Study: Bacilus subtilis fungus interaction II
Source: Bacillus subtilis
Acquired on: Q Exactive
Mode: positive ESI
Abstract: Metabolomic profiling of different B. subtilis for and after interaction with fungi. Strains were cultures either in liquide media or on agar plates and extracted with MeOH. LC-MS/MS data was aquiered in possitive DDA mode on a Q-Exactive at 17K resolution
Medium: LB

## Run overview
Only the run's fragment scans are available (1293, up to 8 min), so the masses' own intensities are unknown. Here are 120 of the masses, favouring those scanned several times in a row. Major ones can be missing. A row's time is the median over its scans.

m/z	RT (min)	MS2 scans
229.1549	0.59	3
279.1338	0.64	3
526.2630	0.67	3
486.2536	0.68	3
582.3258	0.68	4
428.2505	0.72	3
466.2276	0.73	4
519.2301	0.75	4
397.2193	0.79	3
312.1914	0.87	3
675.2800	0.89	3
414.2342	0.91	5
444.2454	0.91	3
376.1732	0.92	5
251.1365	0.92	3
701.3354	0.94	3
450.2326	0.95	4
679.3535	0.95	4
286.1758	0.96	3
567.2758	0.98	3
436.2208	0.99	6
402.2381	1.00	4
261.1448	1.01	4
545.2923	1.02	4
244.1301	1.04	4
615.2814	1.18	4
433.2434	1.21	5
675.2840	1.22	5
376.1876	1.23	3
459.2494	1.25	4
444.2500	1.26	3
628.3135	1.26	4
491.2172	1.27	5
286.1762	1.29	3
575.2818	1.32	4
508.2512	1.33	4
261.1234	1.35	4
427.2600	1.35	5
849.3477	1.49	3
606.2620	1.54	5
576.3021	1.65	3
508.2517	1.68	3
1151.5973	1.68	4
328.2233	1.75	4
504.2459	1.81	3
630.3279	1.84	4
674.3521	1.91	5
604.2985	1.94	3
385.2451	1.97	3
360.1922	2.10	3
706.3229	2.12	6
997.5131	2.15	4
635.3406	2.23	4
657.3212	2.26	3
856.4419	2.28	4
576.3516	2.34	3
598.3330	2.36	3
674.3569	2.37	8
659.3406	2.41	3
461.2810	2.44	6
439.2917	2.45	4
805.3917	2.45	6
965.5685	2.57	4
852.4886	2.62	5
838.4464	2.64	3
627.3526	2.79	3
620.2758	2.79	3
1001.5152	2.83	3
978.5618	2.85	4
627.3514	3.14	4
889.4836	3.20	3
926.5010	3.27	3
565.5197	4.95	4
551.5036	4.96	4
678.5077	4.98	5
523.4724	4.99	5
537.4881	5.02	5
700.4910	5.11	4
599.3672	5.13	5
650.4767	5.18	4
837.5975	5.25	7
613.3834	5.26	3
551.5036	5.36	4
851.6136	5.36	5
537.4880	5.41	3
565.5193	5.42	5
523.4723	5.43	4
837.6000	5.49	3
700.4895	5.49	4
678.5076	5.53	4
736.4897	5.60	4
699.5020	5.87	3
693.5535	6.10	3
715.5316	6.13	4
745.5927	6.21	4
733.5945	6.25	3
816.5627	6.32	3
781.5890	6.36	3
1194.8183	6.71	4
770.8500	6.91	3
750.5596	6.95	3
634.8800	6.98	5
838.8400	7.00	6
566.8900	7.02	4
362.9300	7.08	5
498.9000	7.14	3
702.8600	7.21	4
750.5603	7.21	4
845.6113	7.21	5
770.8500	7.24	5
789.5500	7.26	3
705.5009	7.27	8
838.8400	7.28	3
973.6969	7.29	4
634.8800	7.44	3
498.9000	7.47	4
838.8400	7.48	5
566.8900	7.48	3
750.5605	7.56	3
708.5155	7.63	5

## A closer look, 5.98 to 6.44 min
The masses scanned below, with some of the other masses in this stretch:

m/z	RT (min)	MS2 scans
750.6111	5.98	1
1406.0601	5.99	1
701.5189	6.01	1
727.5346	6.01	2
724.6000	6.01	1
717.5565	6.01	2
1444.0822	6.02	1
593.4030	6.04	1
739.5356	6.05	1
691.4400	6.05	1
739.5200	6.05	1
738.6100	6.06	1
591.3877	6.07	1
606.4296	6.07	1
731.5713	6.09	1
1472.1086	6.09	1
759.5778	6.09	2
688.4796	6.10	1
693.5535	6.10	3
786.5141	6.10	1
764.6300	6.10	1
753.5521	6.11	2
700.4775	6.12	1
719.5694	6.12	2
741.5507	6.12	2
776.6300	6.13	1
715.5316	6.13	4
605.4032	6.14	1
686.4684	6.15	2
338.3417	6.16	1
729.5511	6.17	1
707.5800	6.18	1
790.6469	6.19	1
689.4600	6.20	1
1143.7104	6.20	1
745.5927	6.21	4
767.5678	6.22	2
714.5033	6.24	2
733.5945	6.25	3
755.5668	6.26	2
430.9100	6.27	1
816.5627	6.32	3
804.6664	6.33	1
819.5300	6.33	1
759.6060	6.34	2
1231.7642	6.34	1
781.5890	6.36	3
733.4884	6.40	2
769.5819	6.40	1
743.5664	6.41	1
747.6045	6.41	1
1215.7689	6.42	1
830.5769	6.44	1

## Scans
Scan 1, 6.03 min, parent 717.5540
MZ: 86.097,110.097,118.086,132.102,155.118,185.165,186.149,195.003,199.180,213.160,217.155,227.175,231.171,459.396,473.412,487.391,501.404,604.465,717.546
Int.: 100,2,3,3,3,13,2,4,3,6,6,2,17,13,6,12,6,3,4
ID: Small ions: 86.097 C5H12N+. Formula candidates: C39H78N2O7P+, score 0.45. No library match.

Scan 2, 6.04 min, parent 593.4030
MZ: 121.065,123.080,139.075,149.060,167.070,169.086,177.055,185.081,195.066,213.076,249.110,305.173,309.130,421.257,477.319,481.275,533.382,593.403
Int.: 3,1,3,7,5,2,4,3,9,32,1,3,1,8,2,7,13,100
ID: [M+Na]+ of C32H58O8; best candidate, uncertain: tris(2-ethylhexyl) 2-acetyloxypropane-1,2,3-tricarboxylate, CCCCC(CC)COC(=O)CC(CC(=O)OCC(CC)CCCC)(OC(C)=O)C(=O)OCC(CC)CCCC.
Candidates for C32H58O8 [M+Na]+, with the chance of each:
- 0.53 tris(2-ethylhexyl) 2-acetyloxypropane-1,2,3-tricarboxylate, CCCCC(CC)COC(=O)CC(CC(=O)OCC(CC)CCCC)(OC(C)=O)C(=O)OCC(CC)CCCC
- 0.06 CC(=O)OC(CC(=O)OCCCCCC(C)C)(CC(=O)OCCCCCC(C)C)C(=O)OCCCCCC(C)C
- 0.41 something else
Peaks:
- 121.065 C8H9O+
- 139.075 C8H11O2+
- 149.060 C9H9O2+
- 167.070 C9H11O3+
- 169.086 C9H13O3+
- 177.055 C10H9O3+
- 185.081 C9H13O4+
- 195.066 C10H11O4+
- 213.076 C10H13O5+
- 249.110 C12H18NaO4+
- 305.173 C16H26NaO4+
- 309.130 C14H22NaO6+
- 421.257 C22H38NaO6+ loss of C10H20O2
- 477.319 C26H46NaO6+ loss of C6H12O2
- 533.382 C30H54NaO6+ loss of C2H4O2
- 593.403 precursor

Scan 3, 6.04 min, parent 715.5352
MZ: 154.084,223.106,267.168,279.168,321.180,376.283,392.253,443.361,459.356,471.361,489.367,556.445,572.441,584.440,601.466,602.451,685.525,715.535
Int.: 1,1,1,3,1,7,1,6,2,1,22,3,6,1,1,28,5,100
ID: Best ion formula, uncertain: C39H72N4NaO6+.
Peaks:
- 154.084 C6H13NNaO2+
- 392.253 C19H35N3NaO4+
- 685.525 C38H70N4NaO5+ loss of CH2O
- 715.535 precursor

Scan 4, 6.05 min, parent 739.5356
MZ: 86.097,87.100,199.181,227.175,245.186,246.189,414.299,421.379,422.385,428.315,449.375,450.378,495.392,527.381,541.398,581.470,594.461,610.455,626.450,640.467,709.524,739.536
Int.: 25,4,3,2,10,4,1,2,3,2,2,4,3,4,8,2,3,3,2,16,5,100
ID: Losses from the precursor: CH2O to 709.524. Small ions: 86.097 C5H12N+. Formula candidates: C39H77N2NaO7P+, score 0.17. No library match.

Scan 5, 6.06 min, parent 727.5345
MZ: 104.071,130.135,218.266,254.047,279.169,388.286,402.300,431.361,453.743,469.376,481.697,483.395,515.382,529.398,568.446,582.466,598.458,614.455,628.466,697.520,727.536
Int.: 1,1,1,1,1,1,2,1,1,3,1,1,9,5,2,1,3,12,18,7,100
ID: Best ion formula, uncertain: C40H72N4NaO6+.
Peaks:
- 104.071 C4H10NO2+
- 279.169 C13H24N2NaO3+
- 388.286 C24H38NO3+
- 727.536 precursor

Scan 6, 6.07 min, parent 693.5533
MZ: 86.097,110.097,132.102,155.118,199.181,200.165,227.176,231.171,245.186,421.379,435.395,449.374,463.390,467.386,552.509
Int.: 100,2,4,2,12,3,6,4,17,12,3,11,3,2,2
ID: Likely formula C39H72N4O6 ([M+H]+, ion C39H73N4O6+). Class: Peptidomimetics.
Peaks:
- 86.097 C5H12N+
- 132.102 C6H14NO2+
- 199.181 C11H23N2O+
- 227.176 C12H23N2O2+
- 245.186 C12H25N2O3+
- 421.379 C26H49N2O2+
- 449.374 C27H49N2O3+

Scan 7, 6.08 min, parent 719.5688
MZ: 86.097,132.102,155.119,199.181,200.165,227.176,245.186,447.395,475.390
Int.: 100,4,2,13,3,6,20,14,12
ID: Small ions: 86.097 C5H12N+. Formula candidates: C39H80N2O7P+, score 0.35. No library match.

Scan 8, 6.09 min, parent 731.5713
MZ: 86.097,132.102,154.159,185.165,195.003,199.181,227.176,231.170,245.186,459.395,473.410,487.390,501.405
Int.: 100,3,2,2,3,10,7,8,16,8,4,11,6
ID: Formula candidates: C40H80N2O7P+, score 0.60. The first would be C40H79N2O7P as [M+H]+. Assuming C40H80N2O7P+: assigned product ions: 487.390 C28H56O4P+, 473.410 C28H58O3P+, 459.395 C27H56O3P+, 245.186 C12H25N2O3+, 231.170 C11H23N2O3+, 227.176 C12H23N2O2+, 199.181 C11H23N2O+, 86.097 C5H12N+. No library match.

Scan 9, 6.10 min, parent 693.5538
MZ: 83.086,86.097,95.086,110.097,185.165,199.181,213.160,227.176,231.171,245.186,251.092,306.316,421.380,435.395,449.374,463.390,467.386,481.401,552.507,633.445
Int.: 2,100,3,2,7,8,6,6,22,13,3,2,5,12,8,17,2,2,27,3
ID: Likely formula C39H72N4O6 ([M+H]+, ion C39H73N4O6+). A better scan would help confirm this.
Peaks:
- 86.097 C5H12N+
- 185.165 C10H21N2O+
- 199.181 C11H23N2O+
- 213.160 C11H21N2O2+
- 227.176 C12H23N2O2+
- 231.171 C11H23N2O3+
- 245.186 C12H25N2O3+
- 421.380 C26H49N2O2+
- 435.395 C27H51N2O2+
- 449.374 C27H49N2O3+
- 463.390 C28H51N2O3+

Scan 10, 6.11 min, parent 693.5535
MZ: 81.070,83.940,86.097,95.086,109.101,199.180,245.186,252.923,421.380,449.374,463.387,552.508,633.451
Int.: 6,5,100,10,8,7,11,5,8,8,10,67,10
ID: Likely formula C39H72N4O6 ([M+H]+, ion C39H73N4O6+). A better scan would help confirm this.
Peaks:
- 81.070 C6H9+
- 86.097 C5H12N+
- 95.086 C7H11+
- 109.101 C8H13+
- 199.180 C11H23N2O+
- 245.186 C12H25N2O3+
- 421.380 C26H49N2O2+
- 449.374 C27H49N2O3+
- 463.387 C23H51N4O5+
- 552.508 C33H66N3O3+ loss of C6H7NO3

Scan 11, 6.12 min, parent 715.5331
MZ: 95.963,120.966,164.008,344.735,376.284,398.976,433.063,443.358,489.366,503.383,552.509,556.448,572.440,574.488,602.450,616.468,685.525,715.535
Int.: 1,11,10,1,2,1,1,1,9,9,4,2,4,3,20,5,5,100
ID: Likely formula C39H72N4O6 ([M+Na]+, ion C39H72N4NaO6+). This ion alone may not settle the call.
Peaks:
- 602.450 C33H61N3NaO5+ loss of C6H11NO
- 685.525 C38H70N4NaO5+ loss of CH2O
- 715.535 precursor

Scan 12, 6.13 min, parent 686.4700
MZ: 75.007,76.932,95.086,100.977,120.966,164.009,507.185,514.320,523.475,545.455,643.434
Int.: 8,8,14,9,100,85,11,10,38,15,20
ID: The ion is C35H70NNaO8P+. Class: Glycerophospholipids.
Peaks:
- 75.007 C2H3O3+
- 95.086 C7H11+
- 164.009 C2H8NNaO4P+
- 523.475 C33H63O4+ loss of C2H7NNaO4P
- 545.455 C33H62NaO4+ loss of C2H8NO4P
- 643.434 C33H65NaO8P+ loss of C2H5N

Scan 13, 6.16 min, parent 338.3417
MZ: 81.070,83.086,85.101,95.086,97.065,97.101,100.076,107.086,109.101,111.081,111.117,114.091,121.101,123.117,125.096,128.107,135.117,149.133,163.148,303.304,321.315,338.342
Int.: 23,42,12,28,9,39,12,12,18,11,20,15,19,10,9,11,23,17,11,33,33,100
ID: Likely formula C22H43NO ([M+H]+, ion C22H44NO+). Class: Fatty Acyls.
Peaks:
- 81.070 C6H9+
- 83.086 C6H11+
- 85.101 C6H13+
- 95.086 C7H11+
- 97.065 C6H9O+
- 97.101 C7H13+
- 100.076 C5H10NO+
- 107.086 C8H11+
- 109.101 C8H13+
- 111.081 C7H11O+
- 111.117 C8H15+
- 114.091 C6H12NO+
- 121.101 C9H13+
- 123.117 C9H15+
- 125.096 C8H13O+
- 128.107 C7H14NO+
- 135.117 C10H15+
- 149.133 C11H17+
- 163.148 C12H19+
- 303.304 C22H39+ loss of H2O + NH3
- 321.315 C22H41O+ loss of NH3
- 338.342 precursor

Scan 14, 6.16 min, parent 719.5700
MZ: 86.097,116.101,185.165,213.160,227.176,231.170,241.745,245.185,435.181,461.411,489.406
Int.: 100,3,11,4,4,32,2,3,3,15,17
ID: Formula candidates: C39H80N2O7P+, score 0.68. The first would be C39H79N2O7P as [M+H]+. Assuming C39H80N2O7P+: fragments: 489.406 C28H58O4P+, 461.411 C27H58O3P+, 231.170 C11H23N2O3+, 227.176 C12H23N2O2+, 185.165 C10H21N2O+, 86.097 C5H12N+. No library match.

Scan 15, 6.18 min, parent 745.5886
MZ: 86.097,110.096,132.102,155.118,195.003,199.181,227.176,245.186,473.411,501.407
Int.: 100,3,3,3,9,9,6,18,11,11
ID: Small ions: 86.097 C5H12N+. Formula candidates: C41H82N2O7P+, score 0.27. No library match.

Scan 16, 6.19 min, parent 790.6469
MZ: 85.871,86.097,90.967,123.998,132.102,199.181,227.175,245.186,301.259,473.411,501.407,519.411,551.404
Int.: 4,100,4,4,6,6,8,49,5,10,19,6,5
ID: Small ions: 132.102 C6H14NO2+, 86.097 C5H12N+. No formula scored well. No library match.

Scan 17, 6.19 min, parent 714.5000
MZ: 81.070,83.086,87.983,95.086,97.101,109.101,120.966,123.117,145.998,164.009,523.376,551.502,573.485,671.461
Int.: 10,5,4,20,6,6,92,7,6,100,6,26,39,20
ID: Likely formula C37H74NO8P ([M+Na]+, ion C37H74NNaO8P+). Class: Glycerophospholipids.
Peaks:
- 81.070 C6H9+
- 83.086 C6H11+
- 95.086 C7H11+
- 97.101 C7H13+
- 109.101 C8H13+
- 123.117 C9H15+
- 145.998 C2H6NNaO3P+
- 164.009 C2H8NNaO4P+
- 523.376 C27H56O7P+ loss of C10H18NNaO
- 573.485 C35H66NaO4+ loss of C2H8NO4P
- 671.461 C35H69NaO8P+ loss of C2H5N

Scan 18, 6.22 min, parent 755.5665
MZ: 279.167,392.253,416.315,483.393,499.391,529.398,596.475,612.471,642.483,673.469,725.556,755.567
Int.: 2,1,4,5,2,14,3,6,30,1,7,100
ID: Best ion formula, uncertain: C42H76N4NaO6+. This ion alone may not settle the call.
Peaks:
- 499.391 C31H51N2O3+
- 596.475 C35H63N3NaO3+ loss of C7H13NO3
- 725.556 C41H74N4NaO5+ loss of CH2O
- 755.567 precursor

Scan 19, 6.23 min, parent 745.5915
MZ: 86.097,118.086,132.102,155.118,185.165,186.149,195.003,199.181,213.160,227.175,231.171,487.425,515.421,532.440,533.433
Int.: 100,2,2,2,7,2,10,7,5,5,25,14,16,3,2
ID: Small ions: 86.097 C5H12N+. Formula candidates: C41H81N2O9+, score 0.12. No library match.

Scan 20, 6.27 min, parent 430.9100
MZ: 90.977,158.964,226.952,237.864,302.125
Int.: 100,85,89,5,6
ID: Reads as salt cluster ion.

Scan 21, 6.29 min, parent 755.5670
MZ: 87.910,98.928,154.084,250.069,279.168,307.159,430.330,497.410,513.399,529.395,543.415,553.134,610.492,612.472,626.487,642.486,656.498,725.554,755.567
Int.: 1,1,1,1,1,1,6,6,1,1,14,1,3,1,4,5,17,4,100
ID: Likely formula C42H76N4O6 ([M+Na]+, ion C42H76N4NaO6+). This ion alone may not settle the call.
Peaks:
- 154.084 C6H13NNaO2+
- 279.168 C13H24N2NaO3+
- 307.159 C9H24N4NaO6+
- 610.492 C36H65N3NaO3+ loss of C6H11NO3
- 725.554 C41H74N4NaO5+ loss of CH2O
- 755.567 precursor

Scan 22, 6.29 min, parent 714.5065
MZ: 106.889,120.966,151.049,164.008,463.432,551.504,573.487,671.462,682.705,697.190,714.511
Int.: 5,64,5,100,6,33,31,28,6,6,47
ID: PE 32:0, C37H74NO8P, [M+Na]+ (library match). Sum composition; the individual chains are not resolved. Compound class: phosphatidylethanolamine.
Peaks:
- 164.008 C2H8NNaO4P+
- 573.487 C35H66NaO4+ loss of C2H8NO4P
- 671.462 C35H69NaO8P+ loss of C2H5N
- 714.511 precursor

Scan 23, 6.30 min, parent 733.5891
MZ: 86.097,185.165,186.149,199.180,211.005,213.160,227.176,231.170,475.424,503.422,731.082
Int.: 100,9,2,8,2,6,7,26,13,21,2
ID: Likely formula C42H76N4O6 ([M+H]+, ion C42H77N4O6+).
Peaks:
- 86.097 C5H12N+
- 185.165 C10H21N2O+
- 199.180 C11H23N2O+
- 213.160 C11H21N2O2+
- 227.176 C12H23N2O2+
- 231.170 C11H23N2O3+
- 503.422 C31H55N2O3+

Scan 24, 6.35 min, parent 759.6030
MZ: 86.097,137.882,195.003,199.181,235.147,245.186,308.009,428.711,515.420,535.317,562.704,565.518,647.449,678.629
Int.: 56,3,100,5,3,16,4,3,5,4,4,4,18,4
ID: Small ions: 86.097 C5H12N+. Formula candidates: C42H84N2O7P+, score 0.23. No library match.

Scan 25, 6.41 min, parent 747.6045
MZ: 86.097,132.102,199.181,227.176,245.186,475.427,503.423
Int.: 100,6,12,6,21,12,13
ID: Small ions: 86.097 C5H12N+. Formula candidates: C41H84N2O7P+, score 0.13. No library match.

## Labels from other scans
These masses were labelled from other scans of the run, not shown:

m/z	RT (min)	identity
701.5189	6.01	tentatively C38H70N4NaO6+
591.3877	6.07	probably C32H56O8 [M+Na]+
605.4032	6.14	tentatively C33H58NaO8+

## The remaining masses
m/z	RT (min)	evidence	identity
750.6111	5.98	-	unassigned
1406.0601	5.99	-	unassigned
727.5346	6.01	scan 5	tentatively C40H72N4NaO6+
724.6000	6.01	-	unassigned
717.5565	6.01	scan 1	unassigned
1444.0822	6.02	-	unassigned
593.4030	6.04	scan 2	tentatively tris(2-ethylhexyl) 2-acetyloxypropane-1,2,3-tricarboxylate, C32H58O8 [M+Na]+, usually a lab contaminant
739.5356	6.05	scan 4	unassigned
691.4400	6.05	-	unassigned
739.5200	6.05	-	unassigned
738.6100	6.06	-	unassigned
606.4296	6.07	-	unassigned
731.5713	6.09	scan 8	unassigned
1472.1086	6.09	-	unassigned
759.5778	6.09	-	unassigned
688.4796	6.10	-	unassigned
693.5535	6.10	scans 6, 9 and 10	probably C39H72N4O6 [M+H]+
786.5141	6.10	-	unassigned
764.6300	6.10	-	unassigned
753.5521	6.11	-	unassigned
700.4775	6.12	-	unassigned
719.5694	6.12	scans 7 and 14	unassigned
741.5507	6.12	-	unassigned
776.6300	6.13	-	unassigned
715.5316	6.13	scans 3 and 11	probably C39H72N4O6 [M+Na]+
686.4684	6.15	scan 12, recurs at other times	C35H70NNaO8P+ (perhaps background, or a peak's tail)
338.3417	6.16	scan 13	probably C22H43NO [M+H]+
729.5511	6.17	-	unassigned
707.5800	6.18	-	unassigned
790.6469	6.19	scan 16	unassigned
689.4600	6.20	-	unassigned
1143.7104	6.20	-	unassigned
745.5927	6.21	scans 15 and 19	unassigned
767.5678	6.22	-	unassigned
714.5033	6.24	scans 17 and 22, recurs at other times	putatively PE 32:0, C37H74NO8P [M+Na]+ (perhaps background, or a peak's tail)
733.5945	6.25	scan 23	probably C42H76N4O6 [M+H]+
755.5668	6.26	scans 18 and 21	probably C42H76N4O6 [M+Na]+
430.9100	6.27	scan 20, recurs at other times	probably a salt cluster ion (perhaps background, or a peak's tail)
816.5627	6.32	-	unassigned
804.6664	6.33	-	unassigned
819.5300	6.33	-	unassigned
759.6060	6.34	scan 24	unassigned
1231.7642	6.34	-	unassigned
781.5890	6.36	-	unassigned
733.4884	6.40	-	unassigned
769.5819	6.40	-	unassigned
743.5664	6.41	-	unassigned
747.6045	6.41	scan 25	unassigned
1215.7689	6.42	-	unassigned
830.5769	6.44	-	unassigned